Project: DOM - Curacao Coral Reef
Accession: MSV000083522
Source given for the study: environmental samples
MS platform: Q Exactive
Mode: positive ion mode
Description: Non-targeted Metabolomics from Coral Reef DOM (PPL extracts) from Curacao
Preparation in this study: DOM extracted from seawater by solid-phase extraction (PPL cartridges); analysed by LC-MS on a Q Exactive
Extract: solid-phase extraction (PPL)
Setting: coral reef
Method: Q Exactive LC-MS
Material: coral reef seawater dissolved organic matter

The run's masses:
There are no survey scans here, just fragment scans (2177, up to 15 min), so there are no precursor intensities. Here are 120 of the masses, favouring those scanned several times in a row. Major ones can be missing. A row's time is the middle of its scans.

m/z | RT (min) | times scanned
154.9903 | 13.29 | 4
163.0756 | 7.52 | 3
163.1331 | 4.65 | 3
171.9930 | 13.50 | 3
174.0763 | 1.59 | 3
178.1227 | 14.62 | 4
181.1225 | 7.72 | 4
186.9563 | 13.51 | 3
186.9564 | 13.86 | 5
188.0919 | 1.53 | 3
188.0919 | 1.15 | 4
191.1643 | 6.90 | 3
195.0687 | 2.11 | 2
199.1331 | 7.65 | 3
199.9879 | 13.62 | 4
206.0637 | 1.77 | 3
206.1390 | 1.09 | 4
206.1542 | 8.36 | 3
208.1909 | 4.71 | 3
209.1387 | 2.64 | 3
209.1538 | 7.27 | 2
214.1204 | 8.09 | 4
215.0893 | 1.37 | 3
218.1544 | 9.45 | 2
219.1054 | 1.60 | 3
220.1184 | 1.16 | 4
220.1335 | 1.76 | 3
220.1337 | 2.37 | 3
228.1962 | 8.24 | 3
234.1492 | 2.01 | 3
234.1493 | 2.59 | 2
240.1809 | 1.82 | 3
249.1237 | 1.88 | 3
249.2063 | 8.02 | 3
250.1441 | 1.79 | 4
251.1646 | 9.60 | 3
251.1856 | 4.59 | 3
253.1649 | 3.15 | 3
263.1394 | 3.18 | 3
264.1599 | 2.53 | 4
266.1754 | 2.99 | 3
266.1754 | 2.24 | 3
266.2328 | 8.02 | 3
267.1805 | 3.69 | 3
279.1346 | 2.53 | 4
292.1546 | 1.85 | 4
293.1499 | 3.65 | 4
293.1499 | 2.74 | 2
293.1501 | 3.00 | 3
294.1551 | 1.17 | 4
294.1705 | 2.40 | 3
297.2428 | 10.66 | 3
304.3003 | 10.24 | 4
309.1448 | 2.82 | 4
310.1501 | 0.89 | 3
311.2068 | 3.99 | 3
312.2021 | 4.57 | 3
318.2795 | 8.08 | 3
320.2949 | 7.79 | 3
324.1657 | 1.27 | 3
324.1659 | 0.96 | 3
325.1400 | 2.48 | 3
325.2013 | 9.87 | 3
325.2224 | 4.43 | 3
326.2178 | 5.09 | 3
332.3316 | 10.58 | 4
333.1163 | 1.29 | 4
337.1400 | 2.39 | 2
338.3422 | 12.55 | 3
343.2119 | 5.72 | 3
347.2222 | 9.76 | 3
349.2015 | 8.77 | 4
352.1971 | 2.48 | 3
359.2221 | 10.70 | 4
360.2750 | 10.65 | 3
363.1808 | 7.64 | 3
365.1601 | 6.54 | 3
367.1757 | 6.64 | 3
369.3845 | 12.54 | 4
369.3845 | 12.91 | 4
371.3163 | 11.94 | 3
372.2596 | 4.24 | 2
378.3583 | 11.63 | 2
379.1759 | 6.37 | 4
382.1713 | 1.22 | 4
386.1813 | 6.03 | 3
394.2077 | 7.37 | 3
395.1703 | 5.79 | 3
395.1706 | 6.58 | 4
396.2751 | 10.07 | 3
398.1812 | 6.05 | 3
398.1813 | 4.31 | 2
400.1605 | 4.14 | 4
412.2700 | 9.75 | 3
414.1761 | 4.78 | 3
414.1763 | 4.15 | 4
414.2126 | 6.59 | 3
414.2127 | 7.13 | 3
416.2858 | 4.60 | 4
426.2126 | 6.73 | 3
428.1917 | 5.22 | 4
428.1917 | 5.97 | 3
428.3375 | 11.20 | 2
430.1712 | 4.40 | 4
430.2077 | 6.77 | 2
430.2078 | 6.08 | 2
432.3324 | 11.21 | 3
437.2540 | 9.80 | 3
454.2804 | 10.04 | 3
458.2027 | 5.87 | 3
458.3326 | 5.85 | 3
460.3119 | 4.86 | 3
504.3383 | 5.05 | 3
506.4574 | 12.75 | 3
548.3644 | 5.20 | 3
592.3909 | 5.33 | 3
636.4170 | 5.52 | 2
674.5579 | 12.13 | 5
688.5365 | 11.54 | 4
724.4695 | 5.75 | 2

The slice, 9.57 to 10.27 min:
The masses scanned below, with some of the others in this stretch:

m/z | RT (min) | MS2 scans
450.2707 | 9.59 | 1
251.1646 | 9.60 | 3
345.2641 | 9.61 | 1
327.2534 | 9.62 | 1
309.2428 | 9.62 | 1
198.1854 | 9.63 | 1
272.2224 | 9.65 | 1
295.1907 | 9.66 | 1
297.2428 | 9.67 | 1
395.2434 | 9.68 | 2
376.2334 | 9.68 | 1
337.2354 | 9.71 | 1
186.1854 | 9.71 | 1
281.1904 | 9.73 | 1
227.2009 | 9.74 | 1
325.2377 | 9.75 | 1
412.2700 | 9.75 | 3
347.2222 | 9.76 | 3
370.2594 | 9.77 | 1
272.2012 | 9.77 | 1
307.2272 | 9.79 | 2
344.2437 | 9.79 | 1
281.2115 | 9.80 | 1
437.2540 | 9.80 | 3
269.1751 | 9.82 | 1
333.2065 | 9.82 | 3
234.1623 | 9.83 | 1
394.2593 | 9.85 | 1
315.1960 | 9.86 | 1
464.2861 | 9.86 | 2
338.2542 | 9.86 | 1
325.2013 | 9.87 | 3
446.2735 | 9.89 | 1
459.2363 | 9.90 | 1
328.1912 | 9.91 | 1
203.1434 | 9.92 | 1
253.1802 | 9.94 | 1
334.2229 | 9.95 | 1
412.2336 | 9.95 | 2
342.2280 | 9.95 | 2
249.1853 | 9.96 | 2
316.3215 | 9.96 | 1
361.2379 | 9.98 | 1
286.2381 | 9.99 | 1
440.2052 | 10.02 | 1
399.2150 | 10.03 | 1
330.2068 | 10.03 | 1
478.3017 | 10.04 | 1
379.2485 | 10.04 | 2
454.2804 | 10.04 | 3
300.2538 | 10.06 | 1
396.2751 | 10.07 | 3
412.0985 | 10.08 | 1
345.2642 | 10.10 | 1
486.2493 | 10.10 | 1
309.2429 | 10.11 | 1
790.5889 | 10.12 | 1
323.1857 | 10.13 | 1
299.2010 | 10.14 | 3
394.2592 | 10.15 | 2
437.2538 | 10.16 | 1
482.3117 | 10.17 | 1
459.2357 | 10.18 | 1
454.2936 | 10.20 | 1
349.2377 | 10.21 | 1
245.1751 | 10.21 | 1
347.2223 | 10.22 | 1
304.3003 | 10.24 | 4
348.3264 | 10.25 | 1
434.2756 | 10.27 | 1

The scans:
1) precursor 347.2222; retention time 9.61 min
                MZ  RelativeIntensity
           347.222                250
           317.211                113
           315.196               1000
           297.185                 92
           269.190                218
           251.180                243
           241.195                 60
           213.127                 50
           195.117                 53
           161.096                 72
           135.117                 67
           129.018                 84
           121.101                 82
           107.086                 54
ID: Ion C21H31O4+, likely [M+H]+ of C21H30O4; structure open.
Assigned peaks: m/z 347.222 C21H31O4+ precursor; m/z 317.211 C20H29O3+ (loss of CH2O); m/z 315.196 C20H27O3+ (loss of CH4O); m/z 297.185 C20H25O2+; m/z 269.190 C19H25O+ (loss of C2H6O3); m/z 251.180 C19H23+; m/z 241.195 C18H25+; m/z 213.127 C15H17O+; m/z 161.096 C11H13O+; m/z 135.117 C10H15+; m/z 129.018 C5H5O4+; m/z 121.101 C9H13+; m/z 107.086 C8H11+

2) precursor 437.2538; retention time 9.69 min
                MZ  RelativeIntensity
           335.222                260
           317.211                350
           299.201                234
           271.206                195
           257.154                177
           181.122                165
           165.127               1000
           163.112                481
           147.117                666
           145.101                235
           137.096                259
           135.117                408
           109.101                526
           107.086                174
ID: Ion C24H37O7+, likely [M+H]+ of C24H36O7; structure open.
Assigned peaks: m/z 335.222 C20H31O4+; m/z 317.211 C20H29O3+; m/z 299.201 C20H27O2+; m/z 271.206 C19H27O+; m/z 257.154 C17H21O2+; m/z 181.122 C11H17O2+; m/z 165.127 C11H17O+; m/z 163.112 C11H15O+; m/z 147.117 C11H15+; m/z 145.101 C11H13+; m/z 137.096 C9H13O+; m/z 135.117 C10H15+; m/z 109.101 C8H13+; m/z 107.086 C8H11+

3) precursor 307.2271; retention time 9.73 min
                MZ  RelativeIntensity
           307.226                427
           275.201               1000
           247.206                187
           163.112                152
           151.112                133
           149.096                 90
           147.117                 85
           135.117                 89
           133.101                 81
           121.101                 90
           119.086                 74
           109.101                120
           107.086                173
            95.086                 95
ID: The ion is C19H31O3+.
Assigned peaks: m/z 307.226 C19H31O3+ precursor; m/z 275.201 C18H27O2+ (loss of CH4O); m/z 247.206 C17H27O+ (loss of C2H4O2); m/z 163.112 C11H15O+; m/z 151.112 C10H15O+; m/z 149.096 C10H13O+; m/z 147.117 C11H15+; m/z 135.117 C10H15+; m/z 133.101 C10H13+; m/z 121.101 C9H13+; m/z 119.086 C9H11+; m/z 109.101 C8H13+; m/z 107.086 C8H11+; m/z 95.086 C7H11+

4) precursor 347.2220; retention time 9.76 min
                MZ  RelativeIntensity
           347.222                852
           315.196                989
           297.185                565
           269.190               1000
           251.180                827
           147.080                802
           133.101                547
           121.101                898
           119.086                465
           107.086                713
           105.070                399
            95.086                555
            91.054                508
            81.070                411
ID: Ion C21H31O4+, likely [M+H]+ of C21H30O4; structure open.
Assigned peaks: m/z 347.222 C21H31O4+ precursor; m/z 315.196 C20H27O3+ (loss of CH4O); m/z 297.185 C20H25O2+; m/z 269.190 C19H25O+ (loss of C2H6O3); m/z 251.180 C19H23+; m/z 147.080 C10H11O+; m/z 133.101 C10H13+; m/z 121.101 C9H13+; m/z 119.086 C9H11+; m/z 107.086 C8H11+; m/z 105.070 C8H9+; m/z 95.086 C7H11+; m/z 91.054 C7H7+; m/z 81.070 C6H9+

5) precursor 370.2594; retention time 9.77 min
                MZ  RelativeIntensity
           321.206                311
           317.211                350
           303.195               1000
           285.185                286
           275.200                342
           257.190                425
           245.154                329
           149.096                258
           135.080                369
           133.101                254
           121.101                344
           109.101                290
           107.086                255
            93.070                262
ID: Ion C20H36NO5+, likely [M+NH4]+ of C20H32O5; structure open.
Assigned peaks: m/z 321.206 C19H29O4+; m/z 317.211 C20H29O3+ (loss of 2 H2O + NH3); m/z 303.195 C19H27O3+; m/z 285.185 C19H25O2+; m/z 275.200 C18H27O2+; m/z 257.190 C18H25O+; m/z 149.096 C10H13O+; m/z 135.080 C9H11O+; m/z 133.101 C10H13+; m/z 121.101 C9H13+; m/z 109.101 C8H13+; m/z 107.086 C8H11+; m/z 93.070 C7H9+

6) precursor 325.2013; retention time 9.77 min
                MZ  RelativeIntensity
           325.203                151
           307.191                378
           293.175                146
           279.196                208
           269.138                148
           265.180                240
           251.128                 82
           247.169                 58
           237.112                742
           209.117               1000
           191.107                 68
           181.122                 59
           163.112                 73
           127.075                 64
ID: The ion is C18H29O5+.
Assigned peaks: m/z 325.203 C18H29O5+ precursor; m/z 307.191 C18H27O4+ (loss of H2O); m/z 293.175 C17H25O4+ (loss of CH4O); m/z 279.196 C17H27O3+ (loss of CH2O2); m/z 269.138 C14H21O5+ (loss of C4H8); m/z 265.180 C16H25O3+ (loss of C2H4O2); m/z 251.128 C14H19O4+ (loss of C4H10O); m/z 247.169 C16H23O2+ (loss of C2H6O3); m/z 237.112 C13H17O4+ (loss of C5H12O); m/z 209.117 C12H17O3+; m/z 191.107 C12H15O2+; m/z 181.122 C11H17O2+; m/z 163.112 C11H15O+; m/z 127.075 C7H11O2+

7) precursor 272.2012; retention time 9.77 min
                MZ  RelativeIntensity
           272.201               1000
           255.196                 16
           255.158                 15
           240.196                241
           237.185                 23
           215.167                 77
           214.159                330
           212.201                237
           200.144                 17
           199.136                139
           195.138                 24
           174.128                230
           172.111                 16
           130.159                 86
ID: The ion is C18H26NO+.
Assigned peaks: m/z 272.201 C18H26NO+ precursor; m/z 215.167 C15H21N+•; m/z 214.159 C15H20N+ (loss of C3H6O); m/z 200.144 C14H18N+ (loss of C4H8O); m/z 199.136 C14H17N+•; m/z 174.128 C12H16N+ (loss of C6H10O); m/z 130.159 C8H20N+

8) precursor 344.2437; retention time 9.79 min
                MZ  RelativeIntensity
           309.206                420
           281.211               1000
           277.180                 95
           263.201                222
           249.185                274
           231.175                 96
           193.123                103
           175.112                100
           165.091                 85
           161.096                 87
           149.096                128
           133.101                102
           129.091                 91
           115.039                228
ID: The ion is C18H34NO5+.
Assigned peaks: m/z 309.206 C18H29O4+ (loss of H2O + NH3); m/z 281.211 C17H29O3+ (loss of CH5NO2); m/z 277.180 C17H25O3+; m/z 263.201 C17H27O2+; m/z 249.185 C16H25O2+; m/z 231.175 C16H23O+; m/z 175.112 C12H15O+; m/z 165.091 C10H13O2+; m/z 161.096 C11H13O+; m/z 149.096 C10H13O+; m/z 133.101 C10H13+; m/z 129.091 C7H13O2+; m/z 115.039 C5H7O3+

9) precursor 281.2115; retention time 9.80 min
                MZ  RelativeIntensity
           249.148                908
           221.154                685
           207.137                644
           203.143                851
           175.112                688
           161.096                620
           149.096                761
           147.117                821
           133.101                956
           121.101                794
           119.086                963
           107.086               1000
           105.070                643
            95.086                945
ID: The ion is C17H29O3+.
Assigned peaks: m/z 221.154 C14H21O2+ (loss of C3H8O); m/z 203.143 C14H19O+; m/z 149.096 C10H13O+; m/z 147.117 C11H15+; m/z 133.101 C10H13+; m/z 121.101 C9H13+; m/z 119.086 C9H11+; m/z 107.086 C8H11+; m/z 105.070 C8H9+; m/z 95.086 C7H11+

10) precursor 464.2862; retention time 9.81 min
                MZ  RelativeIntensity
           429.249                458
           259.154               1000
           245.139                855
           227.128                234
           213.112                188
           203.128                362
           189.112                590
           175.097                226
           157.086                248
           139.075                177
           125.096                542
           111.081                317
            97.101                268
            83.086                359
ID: Ion C22H42NO9+, likely [M+NH4]+ of C22H38O9; structure open.
Possible structures for C22H38O9 [M+NH4]+ (probability): COC(=O)CCCCCCCC(=O)OCC(O)COC(=O)CCCCCCCC(=O)O (in silico) (0.05); COC(=O)CCCCCCCC(=O)OC(CO)COC(=O)CCCCCCCC(=O)O (in silico) (0.04); COC(=O)CCCCCCCC(=O)OCC(CO)OC(=O)CCCCCCCC(=O)O (in silico) (0.04); none of these (0.87)
Assigned peaks: m/z 429.249 C22H37O8+ (loss of H2O + NH3); m/z 259.154 C13H23O5+; m/z 245.139 C12H21O5+; m/z 227.128 C12H19O4+; m/z 213.112 C11H17O4+; m/z 203.128 C10H19O4+; m/z 189.112 C9H17O4+; m/z 175.097 C8H15O4+; m/z 157.086 C8H13O3+; m/z 139.075 C8H11O2+; m/z 125.096 C8H13O+; m/z 111.081 C7H11O+; m/z 97.101 C7H13+; m/z 83.086 C6H11+

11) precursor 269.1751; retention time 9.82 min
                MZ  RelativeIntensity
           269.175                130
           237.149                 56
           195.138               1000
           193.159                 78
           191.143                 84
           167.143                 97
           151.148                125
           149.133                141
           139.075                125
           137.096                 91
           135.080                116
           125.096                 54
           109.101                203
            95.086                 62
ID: Ion C15H25O4+, likely [M+H]+ of C15H24O4; structure open.
Assigned peaks: m/z 269.175 C15H25O4+ precursor; m/z 237.149 C14H21O3+ (loss of CH4O); m/z 195.138 C12H19O2+ (loss of C3H6O2); m/z 193.159 C13H21O+ (loss of C2H4O3); m/z 191.143 C13H19O+ (loss of C2H6O3); m/z 167.143 C11H19O+; m/z 151.148 C11H19+; m/z 149.133 C11H17+; m/z 139.075 C8H11O2+; m/z 137.096 C9H13O+; m/z 135.080 C9H11O+; m/z 125.096 C8H13O+; m/z 109.101 C8H13+; m/z 95.086 C7H11+

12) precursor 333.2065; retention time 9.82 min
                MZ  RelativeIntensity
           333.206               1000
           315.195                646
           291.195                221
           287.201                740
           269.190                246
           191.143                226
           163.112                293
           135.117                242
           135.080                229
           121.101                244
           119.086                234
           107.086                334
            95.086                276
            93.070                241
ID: Ion C20H29O4+, likely [M+H]+ of C20H28O4; structure open.
Assigned peaks: m/z 333.206 C20H29O4+ precursor; m/z 315.195 C20H27O3+ (loss of H2O); m/z 291.195 C18H27O3+ (loss of C2H2O); m/z 287.201 C19H27O2+ (loss of CH2O2); m/z 269.190 C19H25O+ (loss of CH2O2 + H2O); m/z 191.143 C13H19O+; m/z 163.112 C11H15O+; m/z 135.117 C10H15+; m/z 135.080 C9H11O+; m/z 121.101 C9H13+; m/z 119.086 C9H11+; m/z 107.086 C8H11+; m/z 95.086 C7H11+; m/z 93.070 C7H9+

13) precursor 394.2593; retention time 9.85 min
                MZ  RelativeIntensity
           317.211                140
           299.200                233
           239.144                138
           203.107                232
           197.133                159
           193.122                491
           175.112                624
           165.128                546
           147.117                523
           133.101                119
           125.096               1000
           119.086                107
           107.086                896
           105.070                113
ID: Ion C22H36NO5+, likely [M+NH4]+ of C22H32O5; structure open.
Assigned peaks: m/z 317.211 C20H29O3+ (loss of C2H7NO2); m/z 299.200 C20H27O2+; m/z 203.107 C13H15O2+; m/z 197.133 C15H17+; m/z 193.122 C12H17O2+; m/z 175.112 C12H15O+; m/z 165.128 C11H17O+; m/z 147.117 C11H15+; m/z 133.101 C10H13+; m/z 125.096 C8H13O+; m/z 119.086 C9H11+; m/z 107.086 C8H11+; m/z 105.070 C8H9+

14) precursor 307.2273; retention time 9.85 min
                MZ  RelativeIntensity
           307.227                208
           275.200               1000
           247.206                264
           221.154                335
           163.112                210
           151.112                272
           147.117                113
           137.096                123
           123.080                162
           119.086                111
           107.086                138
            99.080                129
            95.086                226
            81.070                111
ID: The ion is C19H31O3+.
Assigned peaks: m/z 307.227 C19H31O3+ precursor; m/z 275.200 C18H27O2+ (loss of CH4O); m/z 247.206 C17H27O+ (loss of C2H4O2); m/z 221.154 C14H21O2+ (loss of C5H10O); m/z 163.112 C11H15O+; m/z 151.112 C10H15O+; m/z 147.117 C11H15+; m/z 137.096 C9H13O+; m/z 123.080 C8H11O+; m/z 119.086 C9H11+; m/z 107.086 C8H11+; m/z 99.080 C6H11O+; m/z 95.086 C7H11+; m/z 81.070 C6H9+

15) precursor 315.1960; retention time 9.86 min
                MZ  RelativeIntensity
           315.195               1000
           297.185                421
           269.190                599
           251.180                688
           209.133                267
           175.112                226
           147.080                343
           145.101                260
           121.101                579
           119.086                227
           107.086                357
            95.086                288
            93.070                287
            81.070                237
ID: The ion is C20H27O3+.
Assigned peaks: m/z 315.195 C20H27O3+ precursor; m/z 297.185 C20H25O2+ (loss of H2O); m/z 269.190 C19H25O+ (loss of CH2O2); m/z 251.180 C19H23+ (loss of CH2O2 + H2O); m/z 209.133 C16H17+; m/z 175.112 C12H15O+; m/z 147.080 C10H11O+; m/z 145.101 C11H13+; m/z 121.101 C9H13+; m/z 119.086 C9H11+; m/z 107.086 C8H11+; m/z 95.086 C7H11+; m/z 93.070 C7H9+; m/z 81.070 C6H9+

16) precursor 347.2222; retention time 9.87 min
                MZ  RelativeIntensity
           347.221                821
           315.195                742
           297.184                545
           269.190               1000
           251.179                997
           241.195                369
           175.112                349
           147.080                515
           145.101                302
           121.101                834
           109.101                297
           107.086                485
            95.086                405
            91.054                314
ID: Ion C21H31O4+, likely [M+H]+ of C21H30O4; structure open.
Assigned peaks: m/z 347.221 C21H31O4+ precursor; m/z 315.195 C20H27O3+ (loss of CH4O); m/z 297.184 C20H25O2+; m/z 269.190 C19H25O+ (loss of C2H6O3); m/z 251.179 C19H23+; m/z 241.195 C18H25+; m/z 175.112 C12H15O+; m/z 147.080 C10H11O+; m/z 145.101 C11H13+; m/z 121.101 C9H13+; m/z 109.101 C8H13+; m/z 107.086 C8H11+; m/z 95.086 C7H11+; m/z 91.054 C7H7+

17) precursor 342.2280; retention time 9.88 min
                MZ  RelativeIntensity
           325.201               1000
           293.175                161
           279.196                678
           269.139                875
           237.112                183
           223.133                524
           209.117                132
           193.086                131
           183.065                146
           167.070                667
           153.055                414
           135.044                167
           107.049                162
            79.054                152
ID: Ion C18H32NO5+, likely [M+NH4]+ of C18H28O5; structure open.
Assigned peaks: m/z 325.201 C18H29O5+ (loss of NH3); m/z 293.175 C17H25O4+; m/z 279.196 C17H27O3+ (loss of CH5NO2); m/z 269.139 C14H21O5+ (loss of C4H11N); m/z 223.133 C13H19O3+; m/z 209.117 C12H17O3+; m/z 183.065 C9H11O4+; m/z 167.070 C9H11O3+; m/z 153.055 C8H9O3+; m/z 135.044 C8H7O2+; m/z 107.049 C7H7O+; m/z 79.054 C6H7+

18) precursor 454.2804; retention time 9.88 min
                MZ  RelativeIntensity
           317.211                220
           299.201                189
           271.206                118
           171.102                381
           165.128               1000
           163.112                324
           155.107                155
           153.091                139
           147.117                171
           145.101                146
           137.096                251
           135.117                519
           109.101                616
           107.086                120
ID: Ion C24H40NO7+, likely [M+NH4]+ of C24H36O7; structure open.
Assigned peaks: m/z 317.211 C20H29O3+; m/z 271.206 C19H27O+; m/z 171.102 C9H15O3+; m/z 165.128 C11H17O+; m/z 163.112 C11H15O+; m/z 155.107 C9H15O2+; m/z 153.091 C9H13O2+; m/z 147.117 C11H15+; m/z 145.101 C11H13+; m/z 137.096 C9H13O+; m/z 135.117 C10H15+; m/z 109.101 C8H13+; m/z 107.086 C8H11+

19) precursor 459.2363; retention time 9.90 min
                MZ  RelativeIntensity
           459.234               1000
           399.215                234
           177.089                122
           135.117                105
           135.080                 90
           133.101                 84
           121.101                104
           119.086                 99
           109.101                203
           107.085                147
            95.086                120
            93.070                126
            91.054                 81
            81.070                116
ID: Ion C24H36NaO7+, likely [M+Na]+ of C24H36O7; structure open. Class: Prenol lipids.
Assigned peaks: m/z 459.234 C24H36NaO7+ precursor; m/z 399.215 C22H32NaO5+ (loss of C2H4O2); m/z 177.089 C9H14NaO2+; m/z 135.117 C10H15+; m/z 135.080 C9H11O+; m/z 133.101 C10H13+; m/z 121.101 C9H13+; m/z 119.086 C9H11+; m/z 109.101 C8H13+; m/z 107.085 C8H11+; m/z 95.086 C7H11+; m/z 93.070 C7H9+; m/z 91.054 C7H7+; m/z 81.070 C6H9+

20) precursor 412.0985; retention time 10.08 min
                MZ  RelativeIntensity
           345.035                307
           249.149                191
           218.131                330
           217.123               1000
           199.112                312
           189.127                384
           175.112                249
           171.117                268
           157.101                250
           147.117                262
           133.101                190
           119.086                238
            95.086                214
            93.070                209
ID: Ion C22H20Cl2N3O+, likely [M+H]+ of C22H19Cl2N3O; structure open. This scan alone may not settle the call.
Assigned peaks: m/z 199.112 C14H15O+; m/z 189.127 C13H17O+; m/z 175.112 C12H15O+; m/z 171.117 C13H15+; m/z 157.101 C12H13+; m/z 147.117 C11H15+; m/z 133.101 C10H13+; m/z 119.086 C9H11+; m/z 95.086 C7H11+; m/z 93.070 C7H9+

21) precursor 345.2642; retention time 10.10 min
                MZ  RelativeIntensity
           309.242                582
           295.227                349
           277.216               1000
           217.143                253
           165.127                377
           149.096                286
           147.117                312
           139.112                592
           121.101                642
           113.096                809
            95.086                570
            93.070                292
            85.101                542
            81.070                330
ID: A weak lead: FA 18:1;O3 methyl ester, C19H36O5, [M+H]+.
Assigned peaks: m/z 309.242 C19H33O3+ (loss of 2 H2O); m/z 295.227 C18H31O3+; m/z 277.216 C18H29O2+; m/z 217.143 C11H21O4+; m/z 165.127 C11H17O+; m/z 149.096 C10H13O+; m/z 147.117 C11H15+; m/z 139.112 C9H15O+; m/z 121.101 C9H13+; m/z 113.096 C7H13O+; m/z 95.086 C7H11+; m/z 93.070 C7H9+; m/z 85.101 C6H13+; m/z 81.070 C6H9+

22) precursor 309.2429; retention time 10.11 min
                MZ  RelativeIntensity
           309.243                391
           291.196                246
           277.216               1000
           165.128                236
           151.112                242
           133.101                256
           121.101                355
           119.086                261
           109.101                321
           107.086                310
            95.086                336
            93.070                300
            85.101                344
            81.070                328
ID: Elutes with scan 21, and the two masses fit one molecule, C19H36O5, as [M+H]+ there and [M+H-2H2O]+ here. That would make the ion C19H33O3+.
Assigned peaks: m/z 309.243 C19H33O3+ precursor; m/z 277.216 C18H29O2+ (loss of CH4O); m/z 165.128 C11H17O+; m/z 151.112 C10H15O+; m/z 133.101 C10H13+; m/z 121.101 C9H13+; m/z 119.086 C9H11+; m/z 109.101 C8H13+; m/z 107.086 C8H11+; m/z 95.086 C7H11+; m/z 93.070 C7H9+; m/z 85.101 C6H13+; m/z 81.070 C6H9+

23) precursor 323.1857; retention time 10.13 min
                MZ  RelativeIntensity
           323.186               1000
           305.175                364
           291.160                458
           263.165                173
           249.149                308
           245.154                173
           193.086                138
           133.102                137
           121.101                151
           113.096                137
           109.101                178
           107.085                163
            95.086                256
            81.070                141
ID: The ion is C18H27O5+.
Assigned peaks: m/z 323.186 C18H27O5+ precursor; m/z 305.175 C18H25O4+ (loss of H2O); m/z 263.165 C16H23O3+ (loss of C2H4O2); m/z 249.149 C15H21O3+ (loss of C3H6O2); m/z 245.154 C16H21O2+ (loss of C2H6O3); m/z 193.086 C11H13O3+; m/z 133.102 C10H13+; m/z 121.101 C9H13+; m/z 113.096 C7H13O+; m/z 109.101 C8H13+; m/z 107.085 C8H11+; m/z 95.086 C7H11+; m/z 81.070 C6H9+

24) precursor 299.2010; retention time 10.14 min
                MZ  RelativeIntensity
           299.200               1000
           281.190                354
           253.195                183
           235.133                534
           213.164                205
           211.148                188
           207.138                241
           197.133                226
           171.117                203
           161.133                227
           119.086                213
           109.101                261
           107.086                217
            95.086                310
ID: The ion is C20H27O2+.
Assigned peaks: m/z 299.200 C20H27O2+ precursor; m/z 281.190 C20H25O+ (loss of H2O); m/z 253.195 C19H25+ (loss of CH2O2); m/z 213.164 C16H21+ (loss of C4H6O2); m/z 211.148 C16H19+ (loss of C4H8O2); m/z 207.138 C13H19O2+ (loss of C7H8); m/z 197.133 C15H17+; m/z 171.117 C13H15+; m/z 161.133 C12H17+; m/z 119.086 C9H11+; m/z 109.101 C8H13+; m/z 107.086 C8H11+; m/z 95.086 C7H11+

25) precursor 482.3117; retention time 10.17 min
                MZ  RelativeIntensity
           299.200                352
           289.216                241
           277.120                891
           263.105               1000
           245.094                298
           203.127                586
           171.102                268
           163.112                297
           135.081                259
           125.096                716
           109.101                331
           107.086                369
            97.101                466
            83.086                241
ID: By mass alone: 171.102 C9H15O3+, 163.112 C11H15O+, 135.081 C9H11O+, 125.096 C8H13O+, 109.101 C8H13+, 107.086 C8H11+, 97.101 C7H13+, 83.086 C6H11+.

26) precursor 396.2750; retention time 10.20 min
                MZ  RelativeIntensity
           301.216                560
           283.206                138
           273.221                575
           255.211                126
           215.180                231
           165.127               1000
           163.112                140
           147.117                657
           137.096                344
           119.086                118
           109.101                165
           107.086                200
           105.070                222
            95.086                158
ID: The ion is C22H38NO5+.
Assigned peaks: m/z 301.216 C20H29O2+; m/z 283.206 C20H27O+; m/z 273.221 C19H29O+; m/z 255.211 C19H27+; m/z 215.180 C16H23+; m/z 165.127 C11H17O+; m/z 163.112 C11H15O+; m/z 147.117 C11H15+; m/z 137.096 C9H13O+; m/z 119.086 C9H11+; m/z 109.101 C8H13+; m/z 107.086 C8H11+; m/z 105.070 C8H9+; m/z 95.086 C7H11+

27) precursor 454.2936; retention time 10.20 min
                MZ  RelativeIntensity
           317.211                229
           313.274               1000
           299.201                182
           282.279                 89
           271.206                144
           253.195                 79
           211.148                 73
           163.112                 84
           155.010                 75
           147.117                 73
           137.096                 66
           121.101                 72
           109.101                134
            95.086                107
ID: [M+H]+ of LPE 16:0, C21H44NO7P (rule-based lipid annotation).
Assigned peaks: m/z 317.211 C20H29O3+; m/z 313.274 C19H37O3+; m/z 282.279 C18H36NO+; m/z 271.206 C19H27O+; m/z 211.148 C16H19+; m/z 163.112 C11H15O+; m/z 155.010 C3H8O5P+; m/z 147.117 C11H15+; m/z 137.096 C9H13O+; m/z 121.101 C9H13+; m/z 109.101 C8H13+; m/z 95.086 C7H11+

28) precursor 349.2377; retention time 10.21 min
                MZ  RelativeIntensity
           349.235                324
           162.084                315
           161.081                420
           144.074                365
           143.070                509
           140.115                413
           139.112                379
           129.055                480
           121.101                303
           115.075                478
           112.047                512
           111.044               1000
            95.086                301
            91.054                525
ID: The ion is C21H33O4+.
Assigned peaks: m/z 349.235 C21H33O4+ precursor; m/z 161.081 C7H13O4+; m/z 143.070 C7H11O3+; m/z 139.112 C9H15O+; m/z 129.055 C6H9O3+; m/z 121.101 C9H13+; m/z 115.075 C6H11O2+; m/z 111.044 C6H7O2+; m/z 95.086 C7H11+; m/z 91.054 C7H7+

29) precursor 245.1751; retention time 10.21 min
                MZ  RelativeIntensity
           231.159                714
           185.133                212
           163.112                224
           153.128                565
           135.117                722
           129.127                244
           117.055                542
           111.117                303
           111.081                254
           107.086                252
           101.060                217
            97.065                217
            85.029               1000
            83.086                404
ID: Ion C13H25O4+, likely [M+H]+ of C13H24O4; structure open.
Assigned peaks: m/z 231.159 C12H23O4+ (loss of CH2); m/z 163.112 C11H15O+; m/z 153.128 C10H17O+ (loss of C3H8O3); m/z 135.117 C10H15+; m/z 129.127 C8H17O+; m/z 117.055 C5H9O3+; m/z 111.117 C8H15+; m/z 111.081 C7H11O+; m/z 107.086 C8H11+; m/z 101.060 C5H9O2+; m/z 97.065 C6H9O+; m/z 85.029 C4H5O2+; m/z 83.086 C6H11+

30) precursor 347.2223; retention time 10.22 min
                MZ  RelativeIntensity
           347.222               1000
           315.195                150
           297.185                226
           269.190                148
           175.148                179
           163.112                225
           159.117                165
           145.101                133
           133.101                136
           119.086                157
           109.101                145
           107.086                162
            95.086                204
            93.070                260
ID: The ion is C21H31O4+.
Assigned peaks: m/z 347.222 C21H31O4+ precursor; m/z 315.195 C20H27O3+ (loss of CH4O); m/z 297.185 C20H25O2+; m/z 269.190 C19H25O+ (loss of C2H6O3); m/z 175.148 C13H19+; m/z 163.112 C11H15O+; m/z 159.117 C12H15+; m/z 145.101 C11H13+; m/z 133.101 C10H13+; m/z 119.086 C9H11+; m/z 109.101 C8H13+; m/z 107.086 C8H11+; m/z 95.086 C7H11+; m/z 93.070 C7H9+

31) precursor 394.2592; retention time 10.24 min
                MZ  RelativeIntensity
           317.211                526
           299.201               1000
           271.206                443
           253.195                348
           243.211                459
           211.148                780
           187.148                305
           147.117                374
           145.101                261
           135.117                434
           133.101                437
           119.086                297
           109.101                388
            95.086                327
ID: Ion C22H36NO5+, likely [M+NH4]+ of C22H32O5; structure open.
Assigned peaks: m/z 317.211 C20H29O3+ (loss of C2H7NO2); m/z 299.201 C20H27O2+; m/z 271.206 C19H27O+; m/z 253.195 C19H25+; m/z 243.211 C18H27+; m/z 211.148 C16H19+; m/z 187.148 C14H19+; m/z 147.117 C11H15+; m/z 145.101 C11H13+; m/z 135.117 C10H15+; m/z 133.101 C10H13+; m/z 119.086 C9H11+; m/z 109.101 C8H13+; m/z 95.086 C7H11+

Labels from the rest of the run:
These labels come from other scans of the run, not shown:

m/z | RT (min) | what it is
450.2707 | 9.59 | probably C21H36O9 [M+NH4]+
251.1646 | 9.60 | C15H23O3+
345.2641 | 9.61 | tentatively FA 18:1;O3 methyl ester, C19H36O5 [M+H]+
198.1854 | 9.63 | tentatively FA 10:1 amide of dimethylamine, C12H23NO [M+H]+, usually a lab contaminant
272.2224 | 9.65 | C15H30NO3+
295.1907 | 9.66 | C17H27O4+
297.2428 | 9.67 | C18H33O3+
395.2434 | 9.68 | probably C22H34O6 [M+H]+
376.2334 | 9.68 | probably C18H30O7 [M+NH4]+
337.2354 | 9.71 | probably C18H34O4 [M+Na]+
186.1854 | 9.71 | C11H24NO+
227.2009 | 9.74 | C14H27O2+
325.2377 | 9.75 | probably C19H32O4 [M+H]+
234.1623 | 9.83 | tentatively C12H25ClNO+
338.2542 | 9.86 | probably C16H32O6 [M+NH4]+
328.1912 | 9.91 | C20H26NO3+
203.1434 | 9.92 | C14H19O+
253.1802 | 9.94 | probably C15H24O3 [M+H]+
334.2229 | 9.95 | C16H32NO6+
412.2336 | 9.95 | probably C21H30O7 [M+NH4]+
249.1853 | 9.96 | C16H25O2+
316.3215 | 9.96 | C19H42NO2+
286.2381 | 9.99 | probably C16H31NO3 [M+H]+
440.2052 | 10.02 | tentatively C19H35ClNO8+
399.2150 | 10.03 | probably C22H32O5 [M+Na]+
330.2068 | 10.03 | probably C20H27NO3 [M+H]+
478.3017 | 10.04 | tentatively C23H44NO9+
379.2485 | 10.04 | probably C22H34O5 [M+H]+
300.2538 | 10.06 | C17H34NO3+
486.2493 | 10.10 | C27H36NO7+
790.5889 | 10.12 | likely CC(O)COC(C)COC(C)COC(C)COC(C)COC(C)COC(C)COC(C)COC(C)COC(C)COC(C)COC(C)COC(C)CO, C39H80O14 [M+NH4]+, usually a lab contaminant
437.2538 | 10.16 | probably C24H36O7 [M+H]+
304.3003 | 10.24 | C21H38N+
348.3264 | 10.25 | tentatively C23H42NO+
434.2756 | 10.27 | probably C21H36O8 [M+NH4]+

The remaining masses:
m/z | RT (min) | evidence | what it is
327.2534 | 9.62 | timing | probably [M+H-H2O]+ of the molecule that gives 345.2641 (tentatively FA 18:1;O3 methyl ester)
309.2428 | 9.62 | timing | probably [M+H-2H2O]+ of the molecule that gives 345.2641 (tentatively FA 18:1;O3 methyl ester)
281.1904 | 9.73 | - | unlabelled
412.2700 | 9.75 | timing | probably [M+NH4]+ of the molecule that gives 395.2434 (C22H34O6)
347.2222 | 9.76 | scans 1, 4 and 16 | probably C21H30O4 [M+H]+
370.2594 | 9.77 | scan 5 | probably C20H32O5 [M+NH4]+
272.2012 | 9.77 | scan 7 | C18H26NO+
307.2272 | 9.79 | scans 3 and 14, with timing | probably [M+H-H2O]+ of the molecule that gives 325.2377 (C19H32O4)
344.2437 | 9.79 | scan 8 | C18H34NO5+
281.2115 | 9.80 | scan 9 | C17H29O3+
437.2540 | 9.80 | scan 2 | probably C24H36O7 [M+H]+
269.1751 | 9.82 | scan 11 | probably C15H24O4 [M+H]+
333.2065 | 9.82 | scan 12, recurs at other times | probably C20H28O4 [M+H]+ (perhaps background, or a peak's tail)
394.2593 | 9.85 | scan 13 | probably C22H32O5 [M+NH4]+
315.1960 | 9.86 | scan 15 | C20H27O3+
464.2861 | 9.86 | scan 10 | probably C22H38O9 [M+NH4]+
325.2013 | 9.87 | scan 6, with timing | probably [M+H]+ of the molecule that gives 342.2280 (C18H28O5)
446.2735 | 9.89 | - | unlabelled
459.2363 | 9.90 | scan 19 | probably C24H36O7 [M+Na]+
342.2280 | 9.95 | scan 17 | probably C18H28O5 [M+NH4]+
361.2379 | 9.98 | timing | probably [M+H-H2O]+ of the molecule that gives 379.2485 (C22H34O5)
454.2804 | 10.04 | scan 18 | probably C24H36O7 [M+NH4]+
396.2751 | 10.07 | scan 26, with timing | probably [M+NH4]+ of the molecule that gives 379.2485 (C22H34O5)
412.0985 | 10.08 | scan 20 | probably C22H19Cl2N3O [M+H]+
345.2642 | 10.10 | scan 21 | tentatively FA 18:1;O3 methyl ester, C19H36O5 [M+H]+
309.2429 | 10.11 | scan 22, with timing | probably [M+H-2H2O]+ of the molecule that gives 345.2642 (tentatively FA 18:1;O3 methyl ester)
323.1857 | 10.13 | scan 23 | C18H27O5+
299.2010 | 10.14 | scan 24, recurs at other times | C20H27O2+ (perhaps background, or a peak's tail)
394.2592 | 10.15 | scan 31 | probably C22H32O5 [M+NH4]+
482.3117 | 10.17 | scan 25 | unlabelled
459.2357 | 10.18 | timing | probably [M+Na]+ of the molecule that gives 437.2538 (C24H36O7)
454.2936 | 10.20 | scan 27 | LPE 16:0, C21H44NO7P [M+H]+
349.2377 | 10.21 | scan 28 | C21H33O4+
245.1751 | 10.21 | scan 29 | probably C13H24O4 [M+H]+
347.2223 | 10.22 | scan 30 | C21H31O4+

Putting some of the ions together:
- At 9.61 min, 3 masses probably come from one molecule, tentatively FA 18:1;O3 methyl ester (C19H36O5): 345.2641 [M+H]+, 327.2534 [M+H-H2O]+ and 309.2428 [M+H-2H2O]+.
- At 9.68 min, 2 masses probably come from one molecule, C22H34O6: 395.2434 [M+H]+ and 412.2700 [M+NH4]+.
- At 9.75 min, 2 masses probably come from one molecule, C19H32O4: 325.2377 [M+H]+ and 307.2272 [M+H-H2O]+.
- At 9.95 min, 2 masses probably come from one molecule, C18H28O5: 342.2280 [M+NH4]+ and 325.2013 [M+H]+.
- At 10.04 min, 3 masses probably come from one molecule, C22H34O5: 379.2485 [M+H]+, 396.2751 [M+NH4]+ and 361.2379 [M+H-H2O]+.
- At 10.10 min, 2 masses probably come from one molecule, tentatively FA 18:1;O3 methyl ester (C19H36O5): 345.2642 [M+H]+ and 309.2429 [M+H-2H2O]+.
- At 10.16 min, 2 masses probably come from one molecule, C24H36O7: 437.2538 [M+H]+ and 459.2357 [M+Na]+.